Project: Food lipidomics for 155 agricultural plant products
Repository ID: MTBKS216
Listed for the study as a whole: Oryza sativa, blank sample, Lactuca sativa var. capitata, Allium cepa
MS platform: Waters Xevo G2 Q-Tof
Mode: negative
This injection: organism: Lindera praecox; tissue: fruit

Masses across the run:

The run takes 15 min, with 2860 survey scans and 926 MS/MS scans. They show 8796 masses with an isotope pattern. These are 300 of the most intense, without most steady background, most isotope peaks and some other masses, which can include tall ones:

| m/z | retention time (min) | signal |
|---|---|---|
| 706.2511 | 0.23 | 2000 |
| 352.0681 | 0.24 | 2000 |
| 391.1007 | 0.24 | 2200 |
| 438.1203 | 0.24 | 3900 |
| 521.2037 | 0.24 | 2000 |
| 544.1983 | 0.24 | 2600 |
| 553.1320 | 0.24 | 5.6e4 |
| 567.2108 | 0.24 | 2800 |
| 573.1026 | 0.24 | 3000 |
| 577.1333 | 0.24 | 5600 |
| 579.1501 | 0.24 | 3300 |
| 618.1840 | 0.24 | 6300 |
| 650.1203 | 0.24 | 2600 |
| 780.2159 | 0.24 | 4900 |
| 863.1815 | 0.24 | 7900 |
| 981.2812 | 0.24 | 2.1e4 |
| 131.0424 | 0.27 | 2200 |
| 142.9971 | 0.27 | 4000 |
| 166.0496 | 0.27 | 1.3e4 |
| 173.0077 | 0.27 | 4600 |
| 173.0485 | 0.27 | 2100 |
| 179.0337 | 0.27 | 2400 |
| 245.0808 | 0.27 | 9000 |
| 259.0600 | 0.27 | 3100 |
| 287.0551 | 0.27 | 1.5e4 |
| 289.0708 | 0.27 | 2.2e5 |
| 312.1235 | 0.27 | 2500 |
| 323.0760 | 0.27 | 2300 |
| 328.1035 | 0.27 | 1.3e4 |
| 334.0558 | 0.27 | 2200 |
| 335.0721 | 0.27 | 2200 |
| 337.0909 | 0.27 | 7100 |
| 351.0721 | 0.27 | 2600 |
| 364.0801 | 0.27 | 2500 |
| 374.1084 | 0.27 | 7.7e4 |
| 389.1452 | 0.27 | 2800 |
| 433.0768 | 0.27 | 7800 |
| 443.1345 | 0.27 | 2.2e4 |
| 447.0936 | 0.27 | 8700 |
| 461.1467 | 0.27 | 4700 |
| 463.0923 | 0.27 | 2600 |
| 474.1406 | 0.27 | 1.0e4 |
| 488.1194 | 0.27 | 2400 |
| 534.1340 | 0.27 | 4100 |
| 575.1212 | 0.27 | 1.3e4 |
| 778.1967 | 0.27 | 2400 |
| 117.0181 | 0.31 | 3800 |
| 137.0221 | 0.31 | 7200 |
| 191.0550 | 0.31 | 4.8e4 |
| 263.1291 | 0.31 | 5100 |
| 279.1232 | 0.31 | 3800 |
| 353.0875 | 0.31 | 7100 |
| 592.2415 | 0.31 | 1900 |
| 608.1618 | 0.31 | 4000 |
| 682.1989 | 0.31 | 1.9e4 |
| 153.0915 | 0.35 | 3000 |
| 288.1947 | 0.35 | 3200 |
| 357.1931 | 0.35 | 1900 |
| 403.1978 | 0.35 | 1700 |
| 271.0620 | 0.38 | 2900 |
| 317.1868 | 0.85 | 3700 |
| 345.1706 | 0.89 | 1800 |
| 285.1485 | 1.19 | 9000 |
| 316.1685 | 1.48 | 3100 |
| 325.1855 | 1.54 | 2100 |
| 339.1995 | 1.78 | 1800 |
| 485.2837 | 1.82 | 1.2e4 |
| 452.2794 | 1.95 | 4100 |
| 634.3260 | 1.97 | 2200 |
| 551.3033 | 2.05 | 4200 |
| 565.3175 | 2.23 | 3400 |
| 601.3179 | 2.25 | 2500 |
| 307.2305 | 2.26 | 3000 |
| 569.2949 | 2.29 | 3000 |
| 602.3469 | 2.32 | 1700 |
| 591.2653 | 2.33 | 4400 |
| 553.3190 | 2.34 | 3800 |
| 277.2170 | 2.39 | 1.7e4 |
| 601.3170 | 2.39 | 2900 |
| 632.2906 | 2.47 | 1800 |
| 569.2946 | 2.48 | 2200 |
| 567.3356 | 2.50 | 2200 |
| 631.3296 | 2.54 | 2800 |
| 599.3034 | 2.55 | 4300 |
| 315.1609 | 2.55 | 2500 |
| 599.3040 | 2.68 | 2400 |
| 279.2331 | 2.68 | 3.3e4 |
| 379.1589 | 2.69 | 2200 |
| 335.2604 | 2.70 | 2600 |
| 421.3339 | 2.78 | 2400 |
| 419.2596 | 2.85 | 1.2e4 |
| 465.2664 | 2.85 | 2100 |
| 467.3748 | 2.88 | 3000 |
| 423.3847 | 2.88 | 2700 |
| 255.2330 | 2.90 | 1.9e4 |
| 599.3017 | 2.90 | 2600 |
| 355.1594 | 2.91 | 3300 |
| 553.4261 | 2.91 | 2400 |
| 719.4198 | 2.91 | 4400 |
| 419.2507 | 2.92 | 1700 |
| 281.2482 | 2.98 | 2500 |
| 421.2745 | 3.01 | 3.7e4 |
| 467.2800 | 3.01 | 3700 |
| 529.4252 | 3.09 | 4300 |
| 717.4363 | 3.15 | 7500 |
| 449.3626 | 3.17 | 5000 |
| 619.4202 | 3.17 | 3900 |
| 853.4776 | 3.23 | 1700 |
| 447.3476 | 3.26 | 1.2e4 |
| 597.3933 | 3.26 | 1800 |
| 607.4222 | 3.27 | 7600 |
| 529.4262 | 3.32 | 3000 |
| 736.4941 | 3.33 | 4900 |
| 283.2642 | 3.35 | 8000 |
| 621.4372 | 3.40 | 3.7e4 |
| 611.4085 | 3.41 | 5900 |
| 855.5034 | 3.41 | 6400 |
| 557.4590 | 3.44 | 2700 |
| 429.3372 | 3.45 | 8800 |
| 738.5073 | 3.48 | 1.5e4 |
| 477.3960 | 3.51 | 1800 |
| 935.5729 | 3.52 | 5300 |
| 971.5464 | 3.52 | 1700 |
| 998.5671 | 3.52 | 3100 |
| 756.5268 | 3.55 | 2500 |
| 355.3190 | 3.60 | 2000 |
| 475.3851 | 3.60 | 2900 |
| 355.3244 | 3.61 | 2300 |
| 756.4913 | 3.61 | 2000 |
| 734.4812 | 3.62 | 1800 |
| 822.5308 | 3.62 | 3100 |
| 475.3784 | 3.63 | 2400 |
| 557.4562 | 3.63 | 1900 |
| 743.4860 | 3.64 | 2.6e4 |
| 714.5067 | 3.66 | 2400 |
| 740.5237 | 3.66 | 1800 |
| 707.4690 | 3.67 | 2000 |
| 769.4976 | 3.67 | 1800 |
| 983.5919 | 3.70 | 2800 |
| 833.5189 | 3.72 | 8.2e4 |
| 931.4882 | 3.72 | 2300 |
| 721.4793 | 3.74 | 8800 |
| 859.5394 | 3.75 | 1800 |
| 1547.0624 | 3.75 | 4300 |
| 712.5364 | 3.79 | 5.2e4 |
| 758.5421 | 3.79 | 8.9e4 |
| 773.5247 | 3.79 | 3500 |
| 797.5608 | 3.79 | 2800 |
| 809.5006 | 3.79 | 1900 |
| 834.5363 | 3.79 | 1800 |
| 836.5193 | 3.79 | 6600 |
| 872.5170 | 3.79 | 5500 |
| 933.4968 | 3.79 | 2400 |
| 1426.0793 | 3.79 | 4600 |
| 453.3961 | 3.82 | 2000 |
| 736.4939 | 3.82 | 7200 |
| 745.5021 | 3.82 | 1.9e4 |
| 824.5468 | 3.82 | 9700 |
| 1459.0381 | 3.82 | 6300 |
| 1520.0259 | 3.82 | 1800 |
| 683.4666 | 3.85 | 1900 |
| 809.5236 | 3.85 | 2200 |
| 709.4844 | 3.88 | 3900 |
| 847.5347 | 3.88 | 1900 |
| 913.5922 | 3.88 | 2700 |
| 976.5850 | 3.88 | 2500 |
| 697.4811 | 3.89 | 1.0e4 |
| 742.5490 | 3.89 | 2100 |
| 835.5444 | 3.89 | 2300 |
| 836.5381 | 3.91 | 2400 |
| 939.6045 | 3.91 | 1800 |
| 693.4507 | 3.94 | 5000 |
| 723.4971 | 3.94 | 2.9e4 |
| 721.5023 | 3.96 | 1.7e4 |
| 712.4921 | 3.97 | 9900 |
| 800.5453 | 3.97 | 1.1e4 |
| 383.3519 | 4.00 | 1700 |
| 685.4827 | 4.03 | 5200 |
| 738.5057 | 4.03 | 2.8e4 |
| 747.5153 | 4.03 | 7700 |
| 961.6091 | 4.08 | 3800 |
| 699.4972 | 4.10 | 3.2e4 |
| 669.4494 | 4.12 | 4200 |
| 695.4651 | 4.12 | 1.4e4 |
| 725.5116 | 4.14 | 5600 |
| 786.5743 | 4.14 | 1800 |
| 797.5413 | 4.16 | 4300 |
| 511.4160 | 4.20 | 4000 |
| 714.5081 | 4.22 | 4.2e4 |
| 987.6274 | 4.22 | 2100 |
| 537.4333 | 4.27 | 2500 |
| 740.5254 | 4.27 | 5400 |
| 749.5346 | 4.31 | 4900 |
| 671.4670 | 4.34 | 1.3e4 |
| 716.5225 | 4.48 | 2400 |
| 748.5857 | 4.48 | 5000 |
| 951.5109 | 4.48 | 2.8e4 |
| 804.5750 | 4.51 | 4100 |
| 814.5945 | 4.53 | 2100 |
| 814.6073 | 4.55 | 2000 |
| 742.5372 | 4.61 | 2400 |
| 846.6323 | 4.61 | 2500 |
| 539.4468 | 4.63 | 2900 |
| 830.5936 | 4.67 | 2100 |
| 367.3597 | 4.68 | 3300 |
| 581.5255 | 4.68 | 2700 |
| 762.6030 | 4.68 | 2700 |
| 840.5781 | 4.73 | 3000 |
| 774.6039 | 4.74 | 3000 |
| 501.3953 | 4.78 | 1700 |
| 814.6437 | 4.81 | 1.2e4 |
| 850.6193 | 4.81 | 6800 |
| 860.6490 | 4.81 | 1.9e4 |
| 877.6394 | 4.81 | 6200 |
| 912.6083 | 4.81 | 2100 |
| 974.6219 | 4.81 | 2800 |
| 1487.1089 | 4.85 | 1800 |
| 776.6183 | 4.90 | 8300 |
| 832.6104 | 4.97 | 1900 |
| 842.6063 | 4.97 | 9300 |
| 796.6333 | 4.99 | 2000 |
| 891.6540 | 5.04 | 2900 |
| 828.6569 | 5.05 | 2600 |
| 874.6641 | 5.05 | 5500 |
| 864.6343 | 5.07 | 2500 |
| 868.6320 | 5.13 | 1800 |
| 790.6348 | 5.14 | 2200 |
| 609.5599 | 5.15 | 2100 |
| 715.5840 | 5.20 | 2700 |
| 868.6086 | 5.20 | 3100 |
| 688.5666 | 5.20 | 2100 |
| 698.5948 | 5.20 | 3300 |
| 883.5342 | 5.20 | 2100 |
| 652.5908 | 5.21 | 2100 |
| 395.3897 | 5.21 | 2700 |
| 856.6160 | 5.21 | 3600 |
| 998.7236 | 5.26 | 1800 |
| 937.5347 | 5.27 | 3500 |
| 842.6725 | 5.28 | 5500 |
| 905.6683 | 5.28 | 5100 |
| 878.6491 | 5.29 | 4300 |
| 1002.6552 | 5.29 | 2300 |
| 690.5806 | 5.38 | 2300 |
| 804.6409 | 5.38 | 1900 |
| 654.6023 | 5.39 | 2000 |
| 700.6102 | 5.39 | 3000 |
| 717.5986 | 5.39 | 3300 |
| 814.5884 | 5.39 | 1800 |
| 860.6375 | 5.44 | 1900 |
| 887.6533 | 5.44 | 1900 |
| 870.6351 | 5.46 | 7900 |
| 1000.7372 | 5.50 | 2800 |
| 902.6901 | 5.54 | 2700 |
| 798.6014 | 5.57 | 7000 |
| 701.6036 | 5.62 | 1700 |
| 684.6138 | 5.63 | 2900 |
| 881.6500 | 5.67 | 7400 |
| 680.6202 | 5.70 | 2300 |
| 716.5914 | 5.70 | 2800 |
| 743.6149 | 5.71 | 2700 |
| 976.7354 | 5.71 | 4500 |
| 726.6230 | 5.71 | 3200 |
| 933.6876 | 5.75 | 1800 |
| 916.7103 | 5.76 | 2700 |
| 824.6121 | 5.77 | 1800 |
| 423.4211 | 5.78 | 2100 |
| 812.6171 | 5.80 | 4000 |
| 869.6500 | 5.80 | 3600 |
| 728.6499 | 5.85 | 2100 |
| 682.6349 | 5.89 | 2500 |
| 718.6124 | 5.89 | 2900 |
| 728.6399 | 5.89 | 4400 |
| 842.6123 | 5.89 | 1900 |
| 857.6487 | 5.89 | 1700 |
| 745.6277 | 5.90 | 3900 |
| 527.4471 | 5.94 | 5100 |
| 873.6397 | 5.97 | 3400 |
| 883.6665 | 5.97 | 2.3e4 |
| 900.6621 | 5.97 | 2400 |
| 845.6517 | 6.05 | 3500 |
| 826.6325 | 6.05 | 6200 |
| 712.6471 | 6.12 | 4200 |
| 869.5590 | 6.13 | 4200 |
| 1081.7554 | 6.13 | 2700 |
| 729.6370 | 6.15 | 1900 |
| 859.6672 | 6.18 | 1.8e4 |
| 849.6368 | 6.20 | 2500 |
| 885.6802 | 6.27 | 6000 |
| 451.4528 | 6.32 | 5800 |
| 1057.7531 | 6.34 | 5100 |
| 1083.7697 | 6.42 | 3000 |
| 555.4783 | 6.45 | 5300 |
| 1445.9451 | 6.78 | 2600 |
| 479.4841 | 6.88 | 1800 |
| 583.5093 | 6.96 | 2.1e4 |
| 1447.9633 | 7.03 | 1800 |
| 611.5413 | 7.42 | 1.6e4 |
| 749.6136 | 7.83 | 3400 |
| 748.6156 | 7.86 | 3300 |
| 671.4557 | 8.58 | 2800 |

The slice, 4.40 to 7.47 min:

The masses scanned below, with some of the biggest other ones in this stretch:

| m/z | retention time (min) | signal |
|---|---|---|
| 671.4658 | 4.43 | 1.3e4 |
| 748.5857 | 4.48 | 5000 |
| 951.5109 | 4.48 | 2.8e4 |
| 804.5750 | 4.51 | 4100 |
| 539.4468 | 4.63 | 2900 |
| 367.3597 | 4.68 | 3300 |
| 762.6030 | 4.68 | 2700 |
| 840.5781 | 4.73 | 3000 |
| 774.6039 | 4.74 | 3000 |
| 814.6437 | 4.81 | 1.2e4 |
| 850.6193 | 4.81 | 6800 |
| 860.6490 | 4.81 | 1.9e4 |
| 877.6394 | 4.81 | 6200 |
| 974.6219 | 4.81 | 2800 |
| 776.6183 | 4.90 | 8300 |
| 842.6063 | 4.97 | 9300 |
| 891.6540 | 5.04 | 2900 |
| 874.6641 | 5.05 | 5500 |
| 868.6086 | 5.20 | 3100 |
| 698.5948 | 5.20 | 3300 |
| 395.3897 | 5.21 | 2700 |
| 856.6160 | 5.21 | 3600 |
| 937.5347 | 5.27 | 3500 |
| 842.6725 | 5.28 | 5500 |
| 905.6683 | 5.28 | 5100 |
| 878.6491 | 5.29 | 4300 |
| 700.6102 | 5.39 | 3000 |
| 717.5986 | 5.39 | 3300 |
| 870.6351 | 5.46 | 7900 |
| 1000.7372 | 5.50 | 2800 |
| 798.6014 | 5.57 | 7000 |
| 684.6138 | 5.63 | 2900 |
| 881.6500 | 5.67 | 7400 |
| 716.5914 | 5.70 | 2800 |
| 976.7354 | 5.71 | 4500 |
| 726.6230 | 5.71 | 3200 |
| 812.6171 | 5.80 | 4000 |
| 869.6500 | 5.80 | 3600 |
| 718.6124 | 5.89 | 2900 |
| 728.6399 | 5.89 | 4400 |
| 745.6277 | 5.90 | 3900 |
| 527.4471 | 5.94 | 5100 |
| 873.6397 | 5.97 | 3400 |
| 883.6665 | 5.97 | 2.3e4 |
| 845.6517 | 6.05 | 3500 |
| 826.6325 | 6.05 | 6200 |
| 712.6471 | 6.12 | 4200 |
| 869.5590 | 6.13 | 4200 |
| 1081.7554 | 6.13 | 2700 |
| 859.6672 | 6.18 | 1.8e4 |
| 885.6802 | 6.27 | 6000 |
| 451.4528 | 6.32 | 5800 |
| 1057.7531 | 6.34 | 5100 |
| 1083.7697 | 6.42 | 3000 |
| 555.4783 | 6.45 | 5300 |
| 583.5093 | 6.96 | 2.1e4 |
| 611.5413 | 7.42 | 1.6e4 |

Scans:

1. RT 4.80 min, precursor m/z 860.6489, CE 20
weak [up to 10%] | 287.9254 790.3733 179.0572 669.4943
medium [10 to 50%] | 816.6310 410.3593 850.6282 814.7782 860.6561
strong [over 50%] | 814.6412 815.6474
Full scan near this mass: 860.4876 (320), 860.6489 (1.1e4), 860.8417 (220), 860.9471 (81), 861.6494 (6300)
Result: Ion formula C47H90NO12-; adduct and structure open. Class: Sphingolipids.
Peak formulas, by exact mass:
179.0572 = C6H11O6-
669.4943 = C38H69O9-
814.6412 = C46H88NO10- loss of CH2O2
860.6561 = C47H90NO12- (precursor)

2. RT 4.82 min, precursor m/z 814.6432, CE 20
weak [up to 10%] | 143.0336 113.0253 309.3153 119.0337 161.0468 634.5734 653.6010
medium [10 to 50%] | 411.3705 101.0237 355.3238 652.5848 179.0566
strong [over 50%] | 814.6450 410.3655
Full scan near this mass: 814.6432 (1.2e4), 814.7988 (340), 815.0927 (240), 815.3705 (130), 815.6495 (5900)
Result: Appears at about the same time as scan 1, and together they fit one molecule, C46H89NO10, as [M+HCOO]- there and [M-H]- here. Tentatively the lipid HexCer 40:1;O4 (C46H89NO10, [M-H]-).
Peak formulas, by exact mass:
101.0237 = C4H5O3-
113.0253 = C5H5O3-
179.0566 = C6H11O6-
309.3153 = C21H41O-
410.3655 = C25H48NO3-
652.5848 = C40H78NO5-
814.6450 = C46H88NO10- (precursor)

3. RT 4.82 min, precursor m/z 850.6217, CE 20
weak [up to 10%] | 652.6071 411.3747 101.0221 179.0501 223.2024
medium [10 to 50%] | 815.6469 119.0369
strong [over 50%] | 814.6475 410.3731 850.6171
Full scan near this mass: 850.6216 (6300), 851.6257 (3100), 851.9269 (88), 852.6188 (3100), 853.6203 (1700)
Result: Comes out with scan 2, and together they fit one molecule, C46H89NO10, as [M-H]- there and [M+Cl]- here. That would make the ion C46H89ClNO10-.

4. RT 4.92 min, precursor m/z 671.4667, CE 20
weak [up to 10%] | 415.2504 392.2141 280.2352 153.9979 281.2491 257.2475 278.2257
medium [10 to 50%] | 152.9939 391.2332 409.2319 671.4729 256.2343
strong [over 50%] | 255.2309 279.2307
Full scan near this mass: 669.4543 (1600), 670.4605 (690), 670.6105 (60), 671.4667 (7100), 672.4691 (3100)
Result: Ion formula C37H68O8P-; adduct and structure open. A better scan would help confirm this.

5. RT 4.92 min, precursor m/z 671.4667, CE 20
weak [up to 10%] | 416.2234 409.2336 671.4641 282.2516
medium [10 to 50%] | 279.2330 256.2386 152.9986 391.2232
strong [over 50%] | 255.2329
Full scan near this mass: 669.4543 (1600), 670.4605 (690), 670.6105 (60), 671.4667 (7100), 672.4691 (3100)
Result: Ion formula C37H68O8P-; adduct and structure open. Class: Glycerophospholipids. A better scan would help confirm this.
Peak formulas, by exact mass:
255.2329 = C16H31O2-
279.2330 = C18H31O2-
391.2232 = C19H36O6P-
409.2336 = C19H38O7P-
671.4641 = C37H68O8P- (precursor)

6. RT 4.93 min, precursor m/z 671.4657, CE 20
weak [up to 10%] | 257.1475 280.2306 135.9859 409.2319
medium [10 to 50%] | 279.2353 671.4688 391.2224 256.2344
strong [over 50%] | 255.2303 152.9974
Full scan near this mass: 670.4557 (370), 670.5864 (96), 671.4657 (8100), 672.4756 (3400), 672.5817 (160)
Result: Ion formula C37H68O8P-; adduct and structure open. A better scan would help confirm this. Some main peaks are unassigned, so the spectrum may be mixed.

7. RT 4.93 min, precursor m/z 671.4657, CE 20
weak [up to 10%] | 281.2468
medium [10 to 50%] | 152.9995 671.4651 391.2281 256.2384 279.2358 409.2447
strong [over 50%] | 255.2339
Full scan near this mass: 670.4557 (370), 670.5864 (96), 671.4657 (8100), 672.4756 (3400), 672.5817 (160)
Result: Tentatively the lipid PA 34:2 (C37H69O8P, [M-H]-). A better scan would help confirm this.
Peak formulas, by exact mass:
255.2339 = C16H31O2-
671.4651 = C37H68O8P- (precursor)

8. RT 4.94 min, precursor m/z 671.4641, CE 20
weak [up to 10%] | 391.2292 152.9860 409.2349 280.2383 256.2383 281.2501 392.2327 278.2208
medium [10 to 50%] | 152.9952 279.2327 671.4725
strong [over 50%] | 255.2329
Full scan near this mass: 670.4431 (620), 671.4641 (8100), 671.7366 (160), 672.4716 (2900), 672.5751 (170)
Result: The fragments point to phosphatidic acid: PA 16:0_18:2, C37H69O8P, [M-H]-.
Peak formulas, by exact mass:
152.9952 = C3H6O5P-
255.2329 = C16H31O2-
279.2327 = C18H31O2-
281.2501 = C18H33O2-
409.2349 = C19H38O7P-
671.4725 = C37H68O8P- (precursor)

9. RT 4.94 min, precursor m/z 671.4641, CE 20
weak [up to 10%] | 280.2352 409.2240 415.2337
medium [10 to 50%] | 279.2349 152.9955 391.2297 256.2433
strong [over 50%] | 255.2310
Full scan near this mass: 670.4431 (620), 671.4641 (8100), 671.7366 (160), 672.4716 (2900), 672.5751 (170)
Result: Level 3: PA 16:0_18:2 | C37H69O8P | [M-H]-.
Peak formulas, by exact mass:
152.9955 = C3H6O5P-

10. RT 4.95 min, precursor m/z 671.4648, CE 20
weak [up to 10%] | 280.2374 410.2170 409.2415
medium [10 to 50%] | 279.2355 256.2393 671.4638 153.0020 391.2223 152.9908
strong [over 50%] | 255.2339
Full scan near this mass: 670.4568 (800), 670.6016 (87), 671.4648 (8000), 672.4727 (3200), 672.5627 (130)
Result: Tentatively the lipid PA 34:2 (C37H69O8P, [M-H]-). A better scan would help confirm this.
Peak formulas, by exact mass:
255.2339 = C16H31O2-
671.4638 = C37H68O8P- (precursor)

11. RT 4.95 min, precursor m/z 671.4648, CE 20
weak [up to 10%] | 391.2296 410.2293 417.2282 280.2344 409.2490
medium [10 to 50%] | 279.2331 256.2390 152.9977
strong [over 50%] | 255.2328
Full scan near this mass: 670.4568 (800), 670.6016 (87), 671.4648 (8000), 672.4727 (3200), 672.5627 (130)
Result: Tentatively the lipid PA 34:2 (C37H69O8P, [M-H]-). A better scan would help confirm this.
Peak formulas, by exact mass:
255.2328 = C16H31O2-
279.2331 = C18H31O2-
409.2490 = C23H38O4P-

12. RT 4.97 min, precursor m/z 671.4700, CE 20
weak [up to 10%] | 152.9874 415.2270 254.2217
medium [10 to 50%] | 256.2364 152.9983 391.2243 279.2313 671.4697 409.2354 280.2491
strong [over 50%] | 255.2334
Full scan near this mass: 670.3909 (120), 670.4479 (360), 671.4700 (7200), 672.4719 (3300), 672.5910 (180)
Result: Tentatively the lipid PA 34:2 (C37H69O8P, [M-H]-).
Peak formulas, by exact mass:
255.2334 = C16H31O2-
279.2313 = C18H31O2-
391.2243 = C19H36O6P-
409.2354 = C19H38O7P-
415.2270 = C21H36O6P-
671.4697 = C37H68O8P- (precursor)

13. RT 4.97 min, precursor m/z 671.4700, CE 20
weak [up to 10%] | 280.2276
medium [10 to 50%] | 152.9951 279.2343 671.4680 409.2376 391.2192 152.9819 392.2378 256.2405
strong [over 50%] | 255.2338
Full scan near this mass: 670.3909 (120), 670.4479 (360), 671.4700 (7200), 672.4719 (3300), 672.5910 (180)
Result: Tentatively the lipid PA 34:2 (C37H69O8P, [M-H]-).
Peak formulas, by exact mass:
152.9951 = C3H6O5P-
255.2338 = C16H31O2-
279.2343 = C18H31O2-
409.2376 = C19H38O7P-
671.4680 = C37H68O8P- (precursor)

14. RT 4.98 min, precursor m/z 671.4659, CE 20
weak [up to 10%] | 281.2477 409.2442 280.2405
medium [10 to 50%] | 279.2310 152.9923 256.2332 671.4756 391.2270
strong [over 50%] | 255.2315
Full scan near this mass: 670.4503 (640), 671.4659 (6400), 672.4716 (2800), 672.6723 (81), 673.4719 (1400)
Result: Tentatively the lipid PA 34:2 (C37H69O8P, [M-H]-).
Peak formulas, by exact mass:
255.2315 = C16H31O2-
281.2477 = C18H33O2-
391.2270 = C19H36O6P-

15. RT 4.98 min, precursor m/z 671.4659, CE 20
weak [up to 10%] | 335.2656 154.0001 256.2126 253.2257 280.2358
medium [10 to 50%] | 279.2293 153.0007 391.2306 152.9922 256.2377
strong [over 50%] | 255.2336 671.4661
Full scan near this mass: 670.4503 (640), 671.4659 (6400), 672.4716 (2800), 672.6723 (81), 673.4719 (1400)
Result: Ion formula C37H68O8P-; adduct and structure open. A better scan would help confirm this.

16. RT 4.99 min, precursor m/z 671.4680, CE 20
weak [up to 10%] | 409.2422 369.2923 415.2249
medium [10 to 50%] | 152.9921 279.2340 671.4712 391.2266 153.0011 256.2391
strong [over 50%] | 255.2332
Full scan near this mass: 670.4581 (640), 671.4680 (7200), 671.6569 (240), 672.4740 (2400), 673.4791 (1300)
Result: Likely formula C37H69O8P ([M-H]-, ion C37H68O8P-). Class: Glycerophospholipids. A better scan would help confirm this.
Peak formulas, by exact mass:
255.2332 = C16H31O2-
279.2340 = C18H31O2-
391.2266 = C19H36O6P-
415.2249 = C21H36O6P-
671.4712 = C37H68O8P- (precursor)

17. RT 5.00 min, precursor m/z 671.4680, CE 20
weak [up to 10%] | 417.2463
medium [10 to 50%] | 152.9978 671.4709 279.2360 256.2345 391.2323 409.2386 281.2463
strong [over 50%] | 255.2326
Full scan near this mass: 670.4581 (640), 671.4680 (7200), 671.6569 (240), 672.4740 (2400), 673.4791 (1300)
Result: Ion formula C37H68O8P-; adduct and structure open. A better scan would help confirm this.

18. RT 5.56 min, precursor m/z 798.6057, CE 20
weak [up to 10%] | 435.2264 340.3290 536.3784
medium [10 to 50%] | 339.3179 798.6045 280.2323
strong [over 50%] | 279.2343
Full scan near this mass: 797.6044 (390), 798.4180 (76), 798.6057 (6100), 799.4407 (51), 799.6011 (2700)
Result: Likely formula C45H86NO8P ([M-H]-, ion C45H85NO8P-). Class: Glycerophospholipids.
Peak formulas, by exact mass:
279.2343 = C18H31O2-
798.6045 = C45H85NO8P- (precursor)

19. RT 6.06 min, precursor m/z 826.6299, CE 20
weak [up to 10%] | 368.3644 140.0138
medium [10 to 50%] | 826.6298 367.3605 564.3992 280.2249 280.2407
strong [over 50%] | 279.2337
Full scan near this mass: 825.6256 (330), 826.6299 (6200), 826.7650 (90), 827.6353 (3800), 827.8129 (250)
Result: Ion formula C47H89NO8P-; adduct and structure open. Class: Glycerophospholipids.
Peak formulas, by exact mass:
279.2337 = C18H31O2-
826.6298 = C47H89NO8P- (precursor)

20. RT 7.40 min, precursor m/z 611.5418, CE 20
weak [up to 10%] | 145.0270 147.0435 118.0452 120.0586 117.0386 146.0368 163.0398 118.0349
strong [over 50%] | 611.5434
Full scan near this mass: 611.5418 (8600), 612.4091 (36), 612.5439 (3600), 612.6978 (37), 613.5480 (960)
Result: Ion formula C41H71O3-; adduct and structure open. A better scan would help confirm this.

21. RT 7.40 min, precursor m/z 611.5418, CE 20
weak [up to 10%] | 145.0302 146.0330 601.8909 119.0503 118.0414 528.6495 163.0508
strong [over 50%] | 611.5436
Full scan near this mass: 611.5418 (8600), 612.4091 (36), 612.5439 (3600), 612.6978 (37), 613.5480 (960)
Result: Ion formula C41H71O3-; adduct and structure open. A better scan would help confirm this.

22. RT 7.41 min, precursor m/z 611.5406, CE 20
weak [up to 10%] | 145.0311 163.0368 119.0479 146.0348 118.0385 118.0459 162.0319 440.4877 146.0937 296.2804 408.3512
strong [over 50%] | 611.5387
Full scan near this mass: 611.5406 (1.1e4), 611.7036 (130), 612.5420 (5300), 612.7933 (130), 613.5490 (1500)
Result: Ion formula C41H71O3-; adduct and structure open. A better scan would help confirm this.

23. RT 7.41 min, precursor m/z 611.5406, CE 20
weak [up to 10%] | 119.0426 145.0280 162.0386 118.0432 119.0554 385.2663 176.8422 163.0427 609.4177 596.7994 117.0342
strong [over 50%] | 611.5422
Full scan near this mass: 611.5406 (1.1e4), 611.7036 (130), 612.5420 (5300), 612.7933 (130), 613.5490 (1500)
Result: Ion formula C41H71O3-; adduct and structure open. A better scan would help confirm this.

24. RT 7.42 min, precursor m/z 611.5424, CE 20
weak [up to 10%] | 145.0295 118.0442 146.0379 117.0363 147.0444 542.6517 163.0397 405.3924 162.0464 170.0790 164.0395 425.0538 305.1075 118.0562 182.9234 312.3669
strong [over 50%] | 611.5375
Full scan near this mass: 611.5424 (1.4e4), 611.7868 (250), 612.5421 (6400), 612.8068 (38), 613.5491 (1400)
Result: Tentatively Randilongin, CCCCCCCCCCCCCCCCCCCCCCCCCCCCCCCCOC(=O)C=Cc1ccc(O)cc1 or a related isomer (C41H72O3, [M-H]-). Class: Cinnamic acids and derivatives. A better scan would help confirm this.
Peak formulas, by exact mass:
145.0295 = C9H5O2-
146.0379 = C9H6O2-•
147.0444 = C9H7O2-
163.0397 = C9H7O3-
611.5375 = C41H71O3- (precursor)

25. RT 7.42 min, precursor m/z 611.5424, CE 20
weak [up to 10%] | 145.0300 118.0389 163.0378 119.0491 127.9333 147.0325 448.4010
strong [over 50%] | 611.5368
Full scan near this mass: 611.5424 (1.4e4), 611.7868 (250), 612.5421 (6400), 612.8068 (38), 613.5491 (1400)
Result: Ion formula C41H71O3-; adduct and structure open. A better scan would help confirm this.

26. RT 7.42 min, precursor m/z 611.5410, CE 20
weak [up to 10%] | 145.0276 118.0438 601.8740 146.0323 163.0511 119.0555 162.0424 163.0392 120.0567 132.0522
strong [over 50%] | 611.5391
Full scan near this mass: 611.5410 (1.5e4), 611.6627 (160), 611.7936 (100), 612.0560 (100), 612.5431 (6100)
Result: Ion formula C41H71O3-; adduct and structure open. A better scan would help confirm this.

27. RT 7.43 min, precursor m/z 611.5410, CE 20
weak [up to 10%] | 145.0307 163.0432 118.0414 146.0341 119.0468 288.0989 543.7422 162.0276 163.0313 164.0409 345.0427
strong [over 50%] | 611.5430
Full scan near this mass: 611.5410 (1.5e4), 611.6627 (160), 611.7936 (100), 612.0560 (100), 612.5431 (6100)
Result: Ion formula C41H71O3-; adduct and structure open. A better scan would help confirm this.

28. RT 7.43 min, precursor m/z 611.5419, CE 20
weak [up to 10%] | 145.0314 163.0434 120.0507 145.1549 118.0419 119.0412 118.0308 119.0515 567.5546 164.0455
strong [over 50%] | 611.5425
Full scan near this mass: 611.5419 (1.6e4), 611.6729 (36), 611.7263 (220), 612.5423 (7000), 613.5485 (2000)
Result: Tentative composition C41H71O3-.

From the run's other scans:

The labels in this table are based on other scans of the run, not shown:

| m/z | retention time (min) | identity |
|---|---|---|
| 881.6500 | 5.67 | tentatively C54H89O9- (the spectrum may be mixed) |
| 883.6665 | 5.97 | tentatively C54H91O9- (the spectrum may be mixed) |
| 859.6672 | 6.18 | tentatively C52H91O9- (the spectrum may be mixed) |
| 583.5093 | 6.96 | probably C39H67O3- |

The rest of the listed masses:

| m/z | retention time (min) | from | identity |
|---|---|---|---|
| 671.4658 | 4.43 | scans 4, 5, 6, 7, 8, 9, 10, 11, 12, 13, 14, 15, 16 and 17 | PA 16:0_18:2, C37H69O8P [M-H]- |
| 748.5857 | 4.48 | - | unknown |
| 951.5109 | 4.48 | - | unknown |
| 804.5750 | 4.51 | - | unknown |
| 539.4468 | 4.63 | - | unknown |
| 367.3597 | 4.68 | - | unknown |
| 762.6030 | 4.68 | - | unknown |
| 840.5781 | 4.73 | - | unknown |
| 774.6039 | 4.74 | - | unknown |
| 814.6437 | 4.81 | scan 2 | tentatively HexCer 40:1;O4, C46H89NO10 [M-H]- |
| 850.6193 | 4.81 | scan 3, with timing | probably [M+Cl]- of the molecule that gives 814.6437 (tentatively HexCer 40:1;O4) |
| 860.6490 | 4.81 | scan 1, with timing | probably [M+HCOO]- of the molecule that gives 814.6437 (tentatively HexCer 40:1;O4) |
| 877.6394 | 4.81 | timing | probably [M+NO3]- of the molecule that gives 814.6437 (tentatively HexCer 40:1;O4) |
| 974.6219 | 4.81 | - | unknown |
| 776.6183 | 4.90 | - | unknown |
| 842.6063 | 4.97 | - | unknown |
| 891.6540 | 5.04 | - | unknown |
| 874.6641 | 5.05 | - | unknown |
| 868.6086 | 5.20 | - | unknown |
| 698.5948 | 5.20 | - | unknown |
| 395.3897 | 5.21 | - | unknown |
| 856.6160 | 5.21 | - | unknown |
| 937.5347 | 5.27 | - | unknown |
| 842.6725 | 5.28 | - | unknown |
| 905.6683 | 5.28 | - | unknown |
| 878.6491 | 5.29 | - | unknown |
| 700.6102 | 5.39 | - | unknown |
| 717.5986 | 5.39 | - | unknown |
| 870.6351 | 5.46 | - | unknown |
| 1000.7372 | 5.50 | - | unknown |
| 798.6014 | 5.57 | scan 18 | probably C45H86NO8P [M-H]- |
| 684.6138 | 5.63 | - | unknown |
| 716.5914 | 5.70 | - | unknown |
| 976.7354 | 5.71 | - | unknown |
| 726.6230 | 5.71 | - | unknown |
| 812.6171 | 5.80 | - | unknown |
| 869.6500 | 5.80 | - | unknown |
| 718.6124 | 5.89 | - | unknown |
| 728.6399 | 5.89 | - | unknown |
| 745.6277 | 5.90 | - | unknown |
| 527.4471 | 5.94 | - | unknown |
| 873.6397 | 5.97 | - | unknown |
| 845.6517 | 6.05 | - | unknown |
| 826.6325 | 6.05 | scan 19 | C47H89NO8P- |
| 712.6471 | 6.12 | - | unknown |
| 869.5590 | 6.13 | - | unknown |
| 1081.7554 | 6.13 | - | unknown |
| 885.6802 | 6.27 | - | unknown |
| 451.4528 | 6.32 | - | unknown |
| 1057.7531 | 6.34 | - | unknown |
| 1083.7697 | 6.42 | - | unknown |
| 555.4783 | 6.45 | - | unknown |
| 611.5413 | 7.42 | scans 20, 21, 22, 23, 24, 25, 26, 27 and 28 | tentatively Randilongin or an isomer, C41H72O3 [M-H]- |

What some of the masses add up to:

- At 4.81 min, 4 masses probably come from one molecule, tentatively HexCer 40:1;O4 (C46H89NO10): 814.6437 [M-H]-, 860.6490 [M+HCOO]-, 850.6193 [M+Cl]- and 877.6394 [M+NO3]-.